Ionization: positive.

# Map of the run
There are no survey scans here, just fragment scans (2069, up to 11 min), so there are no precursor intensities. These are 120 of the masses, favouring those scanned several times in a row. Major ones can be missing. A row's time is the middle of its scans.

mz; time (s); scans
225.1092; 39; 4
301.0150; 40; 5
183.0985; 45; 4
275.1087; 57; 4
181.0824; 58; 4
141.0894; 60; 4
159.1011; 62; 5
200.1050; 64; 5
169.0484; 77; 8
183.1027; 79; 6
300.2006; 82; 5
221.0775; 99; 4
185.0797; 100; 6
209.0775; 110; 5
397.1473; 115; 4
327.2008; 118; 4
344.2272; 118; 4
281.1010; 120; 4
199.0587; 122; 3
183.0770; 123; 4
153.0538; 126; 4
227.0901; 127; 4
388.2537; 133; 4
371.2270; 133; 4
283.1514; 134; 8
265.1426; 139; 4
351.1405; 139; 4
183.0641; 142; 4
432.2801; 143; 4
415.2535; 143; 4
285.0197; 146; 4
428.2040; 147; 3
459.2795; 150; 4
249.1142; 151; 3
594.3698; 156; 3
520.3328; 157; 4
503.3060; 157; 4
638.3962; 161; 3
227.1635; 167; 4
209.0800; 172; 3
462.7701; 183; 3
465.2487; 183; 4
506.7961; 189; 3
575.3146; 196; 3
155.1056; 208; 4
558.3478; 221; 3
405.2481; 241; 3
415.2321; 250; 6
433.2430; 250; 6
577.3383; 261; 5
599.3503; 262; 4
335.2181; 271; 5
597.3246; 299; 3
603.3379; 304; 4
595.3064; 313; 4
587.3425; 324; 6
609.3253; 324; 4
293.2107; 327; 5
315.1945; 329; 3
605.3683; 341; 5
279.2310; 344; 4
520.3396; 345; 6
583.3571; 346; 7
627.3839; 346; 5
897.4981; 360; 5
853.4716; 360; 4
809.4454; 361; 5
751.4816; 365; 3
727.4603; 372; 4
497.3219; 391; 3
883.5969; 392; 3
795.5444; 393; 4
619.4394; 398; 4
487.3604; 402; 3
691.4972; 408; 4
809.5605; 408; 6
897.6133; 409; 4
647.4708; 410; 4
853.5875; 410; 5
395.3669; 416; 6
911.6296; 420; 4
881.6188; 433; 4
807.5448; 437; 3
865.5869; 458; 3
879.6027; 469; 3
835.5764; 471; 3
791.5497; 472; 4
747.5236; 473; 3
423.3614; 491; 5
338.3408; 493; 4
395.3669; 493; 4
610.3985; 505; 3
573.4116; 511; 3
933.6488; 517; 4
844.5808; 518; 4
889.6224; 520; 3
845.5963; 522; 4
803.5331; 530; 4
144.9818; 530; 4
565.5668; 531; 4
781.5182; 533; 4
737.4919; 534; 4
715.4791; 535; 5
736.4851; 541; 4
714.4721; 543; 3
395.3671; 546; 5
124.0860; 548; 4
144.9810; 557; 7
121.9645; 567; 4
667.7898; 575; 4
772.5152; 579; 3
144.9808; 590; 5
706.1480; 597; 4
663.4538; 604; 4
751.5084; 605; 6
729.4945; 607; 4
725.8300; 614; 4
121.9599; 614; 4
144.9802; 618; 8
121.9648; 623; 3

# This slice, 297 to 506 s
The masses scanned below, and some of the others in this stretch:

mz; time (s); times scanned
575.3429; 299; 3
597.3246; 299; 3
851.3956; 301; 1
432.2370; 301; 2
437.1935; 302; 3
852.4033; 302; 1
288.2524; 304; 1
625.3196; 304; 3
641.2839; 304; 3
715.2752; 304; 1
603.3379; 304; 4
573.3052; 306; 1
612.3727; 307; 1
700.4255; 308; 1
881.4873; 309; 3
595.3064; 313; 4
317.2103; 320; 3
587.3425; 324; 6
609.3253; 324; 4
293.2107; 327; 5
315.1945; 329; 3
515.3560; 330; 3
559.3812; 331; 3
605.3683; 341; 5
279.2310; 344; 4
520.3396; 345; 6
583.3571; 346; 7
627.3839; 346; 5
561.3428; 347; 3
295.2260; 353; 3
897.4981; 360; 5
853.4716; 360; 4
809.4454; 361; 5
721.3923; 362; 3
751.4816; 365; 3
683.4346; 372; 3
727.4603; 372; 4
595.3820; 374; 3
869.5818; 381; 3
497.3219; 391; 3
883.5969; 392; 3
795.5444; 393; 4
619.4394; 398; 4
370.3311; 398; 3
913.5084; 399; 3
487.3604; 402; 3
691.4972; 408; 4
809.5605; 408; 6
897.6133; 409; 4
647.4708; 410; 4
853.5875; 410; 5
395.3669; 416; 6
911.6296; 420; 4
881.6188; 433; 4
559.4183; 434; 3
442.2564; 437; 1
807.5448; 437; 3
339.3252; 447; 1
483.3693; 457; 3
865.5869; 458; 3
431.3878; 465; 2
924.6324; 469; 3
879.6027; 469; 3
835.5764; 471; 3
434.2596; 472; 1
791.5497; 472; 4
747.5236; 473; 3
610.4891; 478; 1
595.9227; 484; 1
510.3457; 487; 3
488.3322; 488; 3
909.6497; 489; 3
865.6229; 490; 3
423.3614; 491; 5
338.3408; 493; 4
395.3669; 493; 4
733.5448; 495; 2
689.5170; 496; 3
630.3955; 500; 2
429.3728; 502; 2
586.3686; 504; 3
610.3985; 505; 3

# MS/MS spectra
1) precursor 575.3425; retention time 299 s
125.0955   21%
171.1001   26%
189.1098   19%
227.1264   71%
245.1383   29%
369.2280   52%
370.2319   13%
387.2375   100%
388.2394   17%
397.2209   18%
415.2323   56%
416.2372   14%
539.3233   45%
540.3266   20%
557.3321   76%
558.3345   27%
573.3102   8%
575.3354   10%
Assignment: Tentative composition C29H51O11+.
Annotated peaks:
  m/z 575.3354 C29H51O11+ (precursor)
  m/z 557.3321 C29H49O10+ loss of H2O
  m/z 415.2323 C21H35O8+
  m/z 397.2209 C21H33O7+
  m/z 387.2375 C20H35O7+
  m/z 369.2280 C20H33O6+
  m/z 245.1383 C12H21O5+
  m/z 227.1264 C12H19O4+
  m/z 125.0955 C8H13O+

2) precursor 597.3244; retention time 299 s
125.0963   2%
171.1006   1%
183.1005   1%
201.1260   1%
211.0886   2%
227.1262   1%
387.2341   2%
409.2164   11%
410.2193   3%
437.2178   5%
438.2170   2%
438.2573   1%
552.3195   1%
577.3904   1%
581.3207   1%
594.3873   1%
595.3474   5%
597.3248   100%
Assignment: Composition C29H50NaO11+; not identified further. This scan alone may not settle the call.

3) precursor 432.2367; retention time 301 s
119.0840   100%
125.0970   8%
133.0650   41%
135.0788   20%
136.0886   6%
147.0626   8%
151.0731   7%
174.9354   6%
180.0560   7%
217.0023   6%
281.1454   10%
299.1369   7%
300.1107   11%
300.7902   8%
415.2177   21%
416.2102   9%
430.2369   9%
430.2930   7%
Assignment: Composition C24H34NO6+; not identified further. This scan alone may not settle the call. Some main peaks are unassigned, so the spectrum may be mixed.

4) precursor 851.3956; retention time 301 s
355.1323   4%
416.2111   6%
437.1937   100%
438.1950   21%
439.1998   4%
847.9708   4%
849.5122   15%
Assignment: Tentative composition C48H60NaO12+. This scan alone may not settle the call. (p = 0.77).
Annotated peaks:
  m/z 355.1323 C24H19O3+

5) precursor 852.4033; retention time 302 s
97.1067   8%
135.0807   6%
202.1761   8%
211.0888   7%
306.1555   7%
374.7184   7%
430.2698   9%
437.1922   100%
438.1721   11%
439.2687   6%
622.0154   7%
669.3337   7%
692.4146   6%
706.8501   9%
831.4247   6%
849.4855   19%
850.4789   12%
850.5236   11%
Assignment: Tentative composition C48H60NaO12+. The selected precursor is its M+1 isotope peak. (p = 0.67)

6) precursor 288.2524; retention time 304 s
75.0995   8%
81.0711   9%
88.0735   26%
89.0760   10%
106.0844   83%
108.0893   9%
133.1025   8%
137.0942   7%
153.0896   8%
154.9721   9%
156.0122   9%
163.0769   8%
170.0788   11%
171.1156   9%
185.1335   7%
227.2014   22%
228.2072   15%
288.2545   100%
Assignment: Tentative composition C16H34NO3+.

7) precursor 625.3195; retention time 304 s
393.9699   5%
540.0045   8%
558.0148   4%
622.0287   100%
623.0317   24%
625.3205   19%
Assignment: Tentative composition C30H50NaO12+. Another ion of the same compound would help confirm this. Some main peaks are unassigned, so the spectrum may be mixed.

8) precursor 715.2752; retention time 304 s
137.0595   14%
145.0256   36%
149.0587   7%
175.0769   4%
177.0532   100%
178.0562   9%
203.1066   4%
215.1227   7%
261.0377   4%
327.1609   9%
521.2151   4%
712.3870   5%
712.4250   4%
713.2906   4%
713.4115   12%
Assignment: Composition C40H43O12+; not identified further.

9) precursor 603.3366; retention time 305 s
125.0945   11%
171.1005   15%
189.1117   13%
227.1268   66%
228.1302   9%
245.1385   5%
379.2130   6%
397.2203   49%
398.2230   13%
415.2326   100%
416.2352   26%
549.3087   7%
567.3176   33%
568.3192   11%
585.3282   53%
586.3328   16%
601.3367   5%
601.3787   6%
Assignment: Tentative composition C30H51O12+.
Annotated peaks:
  m/z 585.3282 C30H49O11+ loss of H2O
  m/z 567.3176 C30H47O10+ loss of 2 H2O
  m/z 415.2326 C21H35O8+
  m/z 397.2203 C21H33O7+
  m/z 245.1385 C12H21O5+
  m/z 227.1268 C12H19O4+
  m/z 189.1117 C9H17O4+
  m/z 171.1005 C9H15O3+

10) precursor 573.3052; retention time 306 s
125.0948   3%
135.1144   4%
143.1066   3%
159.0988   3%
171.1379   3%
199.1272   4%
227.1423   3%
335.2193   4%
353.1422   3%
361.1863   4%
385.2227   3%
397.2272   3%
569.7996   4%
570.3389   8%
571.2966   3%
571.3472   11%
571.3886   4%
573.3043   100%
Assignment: Fragments with one fitting formula: 171.1379 C10H19O2+, 143.1066 C8H15O2+. Formula: undetermined. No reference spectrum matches.

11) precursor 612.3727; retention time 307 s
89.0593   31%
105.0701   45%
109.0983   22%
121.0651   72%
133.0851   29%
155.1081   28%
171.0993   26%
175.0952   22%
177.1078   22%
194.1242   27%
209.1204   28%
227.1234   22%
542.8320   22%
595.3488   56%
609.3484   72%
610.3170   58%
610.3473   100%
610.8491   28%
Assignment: Fragments with one fitting formula: 121.0651 C8H9O+, 105.0701 C8H9+, 89.0593 C4H9O2+. Commonly read as 89.0593 (polyethylene glycol unit), though other structures fit. Formula: undetermined. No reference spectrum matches.

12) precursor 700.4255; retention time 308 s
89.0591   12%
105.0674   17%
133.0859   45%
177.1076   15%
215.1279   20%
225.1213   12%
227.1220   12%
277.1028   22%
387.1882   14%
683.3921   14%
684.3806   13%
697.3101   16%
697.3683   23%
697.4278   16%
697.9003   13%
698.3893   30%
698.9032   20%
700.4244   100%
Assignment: Tentative composition C36H62NO12+. Another ion of the same compound would help confirm this.

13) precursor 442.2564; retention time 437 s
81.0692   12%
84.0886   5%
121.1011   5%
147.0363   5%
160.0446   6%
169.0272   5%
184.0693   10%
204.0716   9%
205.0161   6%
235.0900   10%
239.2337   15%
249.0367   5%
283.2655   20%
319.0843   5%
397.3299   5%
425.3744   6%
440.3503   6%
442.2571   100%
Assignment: Fragments with one fitting formula: 121.1011 C9H13+, 81.0692 C6H9+. Formula: undetermined. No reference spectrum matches.

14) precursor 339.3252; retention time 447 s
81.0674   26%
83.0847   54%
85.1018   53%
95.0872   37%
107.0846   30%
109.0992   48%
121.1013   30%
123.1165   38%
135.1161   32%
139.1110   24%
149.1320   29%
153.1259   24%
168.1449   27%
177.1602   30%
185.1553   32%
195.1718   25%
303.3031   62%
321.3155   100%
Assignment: Composition C22H43O2+; not identified further. (p = 1.00). Likely class: Fatty Acyls.
Annotated peaks:
  m/z 321.3155 C22H41O+ loss of H2O
  m/z 303.3031 C22H39+ loss of 2 H2O
  m/z 149.1320 C11H17+
  m/z 139.1110 C9H15O+
  m/z 135.1161 C10H15+
  m/z 123.1165 C9H15+
  m/z 121.1013 C9H13+
  m/z 107.0846 C8H11+
  m/z 85.1018 C6H13+
  m/z 83.0847 C6H11+

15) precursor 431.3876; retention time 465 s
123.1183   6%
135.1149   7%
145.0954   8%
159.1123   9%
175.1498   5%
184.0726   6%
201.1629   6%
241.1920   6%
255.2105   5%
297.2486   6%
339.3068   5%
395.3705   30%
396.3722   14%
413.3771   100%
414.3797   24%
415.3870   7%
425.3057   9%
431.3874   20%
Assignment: Composition C29H51O2+; not identified further. (p = 0.97).
Annotated peaks:
  m/z 431.3874 C29H51O2+ (precursor)
  m/z 413.3771 C29H49O+ loss of H2O
  m/z 201.1629 C15H21+

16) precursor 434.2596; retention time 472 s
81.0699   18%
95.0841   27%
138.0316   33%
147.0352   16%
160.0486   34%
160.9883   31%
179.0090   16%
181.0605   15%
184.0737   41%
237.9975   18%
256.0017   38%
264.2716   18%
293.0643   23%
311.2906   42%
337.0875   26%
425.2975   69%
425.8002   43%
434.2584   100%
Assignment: Fragments with one fitting formula: 81.0699 C6H9+. Formula: undetermined. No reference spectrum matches.

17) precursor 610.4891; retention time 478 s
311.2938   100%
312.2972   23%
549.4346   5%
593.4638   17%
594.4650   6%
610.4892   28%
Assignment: Composition C32H68NO9+; not identified further. Another ion of the same compound would help confirm this. (p = 0.97).
Annotated peaks:
  m/z 610.4892 C32H68NO9+ (precursor)
  m/z 593.4638 C32H65O9+ loss of NH3
  m/z 549.4346 C30H61O8+ loss of C2H7NO
  m/z 311.2938 C20H39O2+

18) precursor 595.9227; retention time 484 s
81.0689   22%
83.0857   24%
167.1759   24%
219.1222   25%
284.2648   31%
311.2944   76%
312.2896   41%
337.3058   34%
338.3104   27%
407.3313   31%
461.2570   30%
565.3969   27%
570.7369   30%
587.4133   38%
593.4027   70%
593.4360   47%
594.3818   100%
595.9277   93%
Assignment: Fragments with one fitting formula: 83.0857 C6H11+. Formula: undetermined. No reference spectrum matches.

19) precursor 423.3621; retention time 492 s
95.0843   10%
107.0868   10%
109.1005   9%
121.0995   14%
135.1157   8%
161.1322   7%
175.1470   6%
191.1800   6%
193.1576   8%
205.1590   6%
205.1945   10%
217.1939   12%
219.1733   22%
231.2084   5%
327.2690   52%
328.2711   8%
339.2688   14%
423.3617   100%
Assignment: C30H47O+; most likely C30H46O as [M+H]+. No structure assigned. (p = 0.84).
Annotated peaks:
  m/z 423.3617 C30H47O+ (precursor)
  m/z 339.2688 C24H35O+ loss of C6H12
  m/z 327.2690 C23H35O+ loss of C7H12
  m/z 219.1733 C15H23O+
  m/z 217.1939 C16H25+
  m/z 205.1945 C15H25+
  m/z 205.1590 C14H21O+
  m/z 193.1576 C13H21O+
  m/z 191.1800 C14H23+
  m/z 175.1470 C13H19+
  m/z 161.1322 C12H17+
  m/z 135.1157 C10H15+
  m/z 109.1005 C8H13+

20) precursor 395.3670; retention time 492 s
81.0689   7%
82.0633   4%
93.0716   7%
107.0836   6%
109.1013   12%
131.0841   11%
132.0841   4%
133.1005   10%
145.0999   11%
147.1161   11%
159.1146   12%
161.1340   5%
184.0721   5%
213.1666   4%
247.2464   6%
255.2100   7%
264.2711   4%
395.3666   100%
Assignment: Fragments with one fitting formula: 147.1161 C11H15+, 133.1005 C10H13+, 109.1013 C8H13+. Formula: undetermined. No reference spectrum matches.

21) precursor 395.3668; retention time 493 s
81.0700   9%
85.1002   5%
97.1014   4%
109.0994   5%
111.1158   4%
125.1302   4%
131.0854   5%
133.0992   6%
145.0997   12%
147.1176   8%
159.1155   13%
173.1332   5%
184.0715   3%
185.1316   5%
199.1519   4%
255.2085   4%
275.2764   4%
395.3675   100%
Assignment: Composition C29H47+; not identified further. This scan alone may not settle the call.

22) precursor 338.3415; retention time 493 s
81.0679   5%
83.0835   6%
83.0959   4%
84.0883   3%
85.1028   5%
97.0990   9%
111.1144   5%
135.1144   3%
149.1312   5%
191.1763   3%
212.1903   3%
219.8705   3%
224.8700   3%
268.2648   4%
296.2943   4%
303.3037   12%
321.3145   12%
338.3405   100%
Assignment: C22H44NO+; most likely C22H43NO as [M+H]+. No structure assigned.

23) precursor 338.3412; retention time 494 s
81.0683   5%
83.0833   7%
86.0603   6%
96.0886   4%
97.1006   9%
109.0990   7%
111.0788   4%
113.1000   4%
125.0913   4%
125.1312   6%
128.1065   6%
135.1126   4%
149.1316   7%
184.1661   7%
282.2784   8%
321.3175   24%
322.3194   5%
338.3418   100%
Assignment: Composition C22H44NO+; not identified further.

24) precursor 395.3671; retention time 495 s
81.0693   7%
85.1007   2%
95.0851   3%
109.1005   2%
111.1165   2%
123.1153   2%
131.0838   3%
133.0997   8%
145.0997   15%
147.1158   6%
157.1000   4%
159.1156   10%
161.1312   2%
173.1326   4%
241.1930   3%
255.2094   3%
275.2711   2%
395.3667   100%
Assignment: Composition C29H47+; not identified further. This scan alone may not settle the call. (p = 0.95).
Annotated peaks:
  m/z 395.3667 C29H47+ (precursor)
  m/z 255.2094 C19H27+
  m/z 173.1326 C13H17+
  m/z 161.1312 C12H17+
  m/z 159.1156 C12H15+
  m/z 157.1000 C12H13+
  m/z 147.1158 C11H15+
  m/z 111.1165 C8H15+
  m/z 109.1005 C8H13+
  m/z 95.0851 C7H11+
  m/z 85.1007 C6H13+
  m/z 81.0693 C6H9+

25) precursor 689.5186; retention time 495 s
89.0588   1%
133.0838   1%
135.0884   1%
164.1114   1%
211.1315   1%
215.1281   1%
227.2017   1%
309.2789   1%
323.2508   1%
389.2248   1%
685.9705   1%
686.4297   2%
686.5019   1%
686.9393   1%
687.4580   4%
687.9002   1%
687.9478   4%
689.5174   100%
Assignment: Composition C36H74NaO10+; not identified further. Another ion of the same compound would help confirm this.

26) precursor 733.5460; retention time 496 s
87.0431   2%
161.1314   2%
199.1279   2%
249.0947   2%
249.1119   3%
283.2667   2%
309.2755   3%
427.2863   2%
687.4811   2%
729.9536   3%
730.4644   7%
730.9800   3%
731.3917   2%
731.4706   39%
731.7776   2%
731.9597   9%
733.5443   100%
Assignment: Tentative composition C38H78NaO11+. Another ion of the same compound would help confirm this.

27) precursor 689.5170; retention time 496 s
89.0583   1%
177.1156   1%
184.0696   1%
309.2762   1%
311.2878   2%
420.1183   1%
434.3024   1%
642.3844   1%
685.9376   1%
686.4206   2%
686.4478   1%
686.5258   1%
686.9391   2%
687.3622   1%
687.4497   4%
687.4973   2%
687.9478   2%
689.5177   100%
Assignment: Tentative composition C36H74NaO10+. Another ion of the same compound would help confirm this.

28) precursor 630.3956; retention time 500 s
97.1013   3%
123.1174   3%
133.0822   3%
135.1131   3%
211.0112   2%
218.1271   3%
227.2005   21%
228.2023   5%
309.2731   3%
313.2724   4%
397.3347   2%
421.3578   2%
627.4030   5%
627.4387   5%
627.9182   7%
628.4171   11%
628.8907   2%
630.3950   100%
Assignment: Fragments with one fitting formula: 123.1174 C9H15+, 97.1013 C7H13+. Formula: undetermined. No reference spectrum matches.

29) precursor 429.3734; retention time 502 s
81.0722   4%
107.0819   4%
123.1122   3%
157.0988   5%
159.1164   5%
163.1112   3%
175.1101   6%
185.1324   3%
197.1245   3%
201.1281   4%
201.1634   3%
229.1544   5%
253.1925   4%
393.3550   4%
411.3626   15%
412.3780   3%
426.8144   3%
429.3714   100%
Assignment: Composition C29H49O2+; not identified further.

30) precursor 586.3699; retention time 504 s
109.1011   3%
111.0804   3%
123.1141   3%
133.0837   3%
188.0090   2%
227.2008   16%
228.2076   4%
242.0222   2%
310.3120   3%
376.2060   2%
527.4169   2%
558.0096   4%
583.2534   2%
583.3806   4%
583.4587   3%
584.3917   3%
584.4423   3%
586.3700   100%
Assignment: Fragments with one fitting formula: 111.0804 C7H11O+, 109.1011 C8H13+. Formula: undetermined. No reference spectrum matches.

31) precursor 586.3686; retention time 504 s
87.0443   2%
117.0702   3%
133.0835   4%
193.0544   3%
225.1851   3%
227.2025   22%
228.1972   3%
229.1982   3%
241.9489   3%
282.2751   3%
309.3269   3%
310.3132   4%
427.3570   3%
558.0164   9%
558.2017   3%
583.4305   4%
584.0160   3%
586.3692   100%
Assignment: Fragments with one fitting formula: 117.0702 C9H9+, 87.0443 C4H7O2+. Formula: undetermined. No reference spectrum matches.

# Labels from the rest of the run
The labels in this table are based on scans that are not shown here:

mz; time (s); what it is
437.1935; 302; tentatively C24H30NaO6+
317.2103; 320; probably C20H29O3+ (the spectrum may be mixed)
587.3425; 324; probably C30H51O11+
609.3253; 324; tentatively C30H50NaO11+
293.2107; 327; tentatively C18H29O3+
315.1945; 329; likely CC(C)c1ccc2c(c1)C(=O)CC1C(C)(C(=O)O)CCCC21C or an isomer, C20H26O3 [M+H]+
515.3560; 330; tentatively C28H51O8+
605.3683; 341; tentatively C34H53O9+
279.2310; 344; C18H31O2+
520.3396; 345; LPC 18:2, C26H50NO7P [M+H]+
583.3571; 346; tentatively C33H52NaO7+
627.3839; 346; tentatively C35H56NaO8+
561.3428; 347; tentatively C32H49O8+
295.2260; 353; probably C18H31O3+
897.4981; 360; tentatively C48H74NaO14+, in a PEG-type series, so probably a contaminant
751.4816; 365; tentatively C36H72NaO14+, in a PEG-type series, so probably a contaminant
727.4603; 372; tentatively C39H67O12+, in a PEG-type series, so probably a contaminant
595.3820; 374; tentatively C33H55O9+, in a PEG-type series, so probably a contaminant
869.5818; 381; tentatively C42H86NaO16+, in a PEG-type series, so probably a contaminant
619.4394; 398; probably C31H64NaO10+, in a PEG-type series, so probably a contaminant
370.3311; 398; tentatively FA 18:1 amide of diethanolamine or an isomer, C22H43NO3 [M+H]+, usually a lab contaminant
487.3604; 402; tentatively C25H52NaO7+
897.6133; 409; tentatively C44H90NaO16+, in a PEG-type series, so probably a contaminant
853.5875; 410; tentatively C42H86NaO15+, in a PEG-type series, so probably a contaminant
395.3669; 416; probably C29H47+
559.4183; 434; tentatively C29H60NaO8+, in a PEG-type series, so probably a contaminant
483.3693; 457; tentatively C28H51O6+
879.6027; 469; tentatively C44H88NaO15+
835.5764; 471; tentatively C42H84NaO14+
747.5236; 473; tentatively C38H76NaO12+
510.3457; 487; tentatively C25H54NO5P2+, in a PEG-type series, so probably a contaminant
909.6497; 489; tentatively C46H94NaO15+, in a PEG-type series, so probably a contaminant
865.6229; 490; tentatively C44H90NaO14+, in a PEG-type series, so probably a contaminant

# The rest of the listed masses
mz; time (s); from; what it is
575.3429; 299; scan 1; tentatively C29H51O11+
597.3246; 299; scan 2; probably C29H50NaO11+
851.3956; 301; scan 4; tentatively C48H60NaO12+
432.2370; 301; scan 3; probably C24H34NO6+ (the spectrum may be mixed)
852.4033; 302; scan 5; perhaps an isotope peak of C48H60NaO12+
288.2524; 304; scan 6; tentatively C16H34NO3+
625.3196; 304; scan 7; tentatively C30H50NaO12+ (the spectrum may be mixed)
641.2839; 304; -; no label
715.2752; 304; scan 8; probably C40H43O12+
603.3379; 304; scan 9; tentatively C30H51O12+
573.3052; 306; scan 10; no label
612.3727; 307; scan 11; no label
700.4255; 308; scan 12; tentatively C36H62NO12+
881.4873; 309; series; likely a PEG-type polymer or detergent, one of a series with steps of C2H4O
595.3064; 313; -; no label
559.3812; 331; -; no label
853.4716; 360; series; likely a PEG-type polymer or detergent, one of a series with steps of C2H4O
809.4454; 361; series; likely a PEG-type polymer or detergent, one of a series with steps of C2H4O
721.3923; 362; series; likely a PEG-type polymer or detergent, one of a series with steps of C2H4O
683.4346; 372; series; likely a PEG-type polymer or detergent, one of a series with steps of C2H4O
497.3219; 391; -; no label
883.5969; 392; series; likely a PEG-type polymer or detergent, one of a series with steps of C2H4O
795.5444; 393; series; likely a PEG-type polymer or detergent, one of a series with steps of C2H4O
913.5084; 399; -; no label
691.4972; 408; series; likely a PEG-type polymer or detergent, one of a series with steps of C2H4O
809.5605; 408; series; likely a PEG-type polymer or detergent, one of a series with steps of C2H4O
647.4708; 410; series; likely a PEG-type polymer or detergent, one of a series with steps of C2H4O
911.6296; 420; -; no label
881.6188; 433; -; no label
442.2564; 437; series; likely a PEG-type polymer or detergent, one of a series with steps of C2H4O
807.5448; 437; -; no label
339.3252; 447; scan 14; C22H43O2+
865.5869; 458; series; likely a PEG-type polymer or detergent, one of a series with steps of C2H4O
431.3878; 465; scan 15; C29H51O2+
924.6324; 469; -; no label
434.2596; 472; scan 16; no label
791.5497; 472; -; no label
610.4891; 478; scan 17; probably C32H68NO9+
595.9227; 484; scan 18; no label
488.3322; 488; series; likely a PEG-type polymer or detergent, one of a series with steps of C2H4O
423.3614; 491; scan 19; probably C30H46O [M+H]+
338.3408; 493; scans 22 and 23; probably C22H43NO [M+H]+
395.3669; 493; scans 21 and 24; probably C29H47+
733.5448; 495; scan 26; tentatively C38H78NaO11+, in a PEG-type series, so probably a contaminant
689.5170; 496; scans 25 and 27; probably C36H74NaO10+, in a PEG-type series, so probably a contaminant
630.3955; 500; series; likely a PEG-type polymer or detergent, one of a series with steps of C2H4O
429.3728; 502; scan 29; probably C29H49O2+
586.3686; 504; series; likely a PEG-type polymer or detergent, one of a series with steps of C2H4O
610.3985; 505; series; likely a PEG-type polymer or detergent, one of a series with steps of C2H4O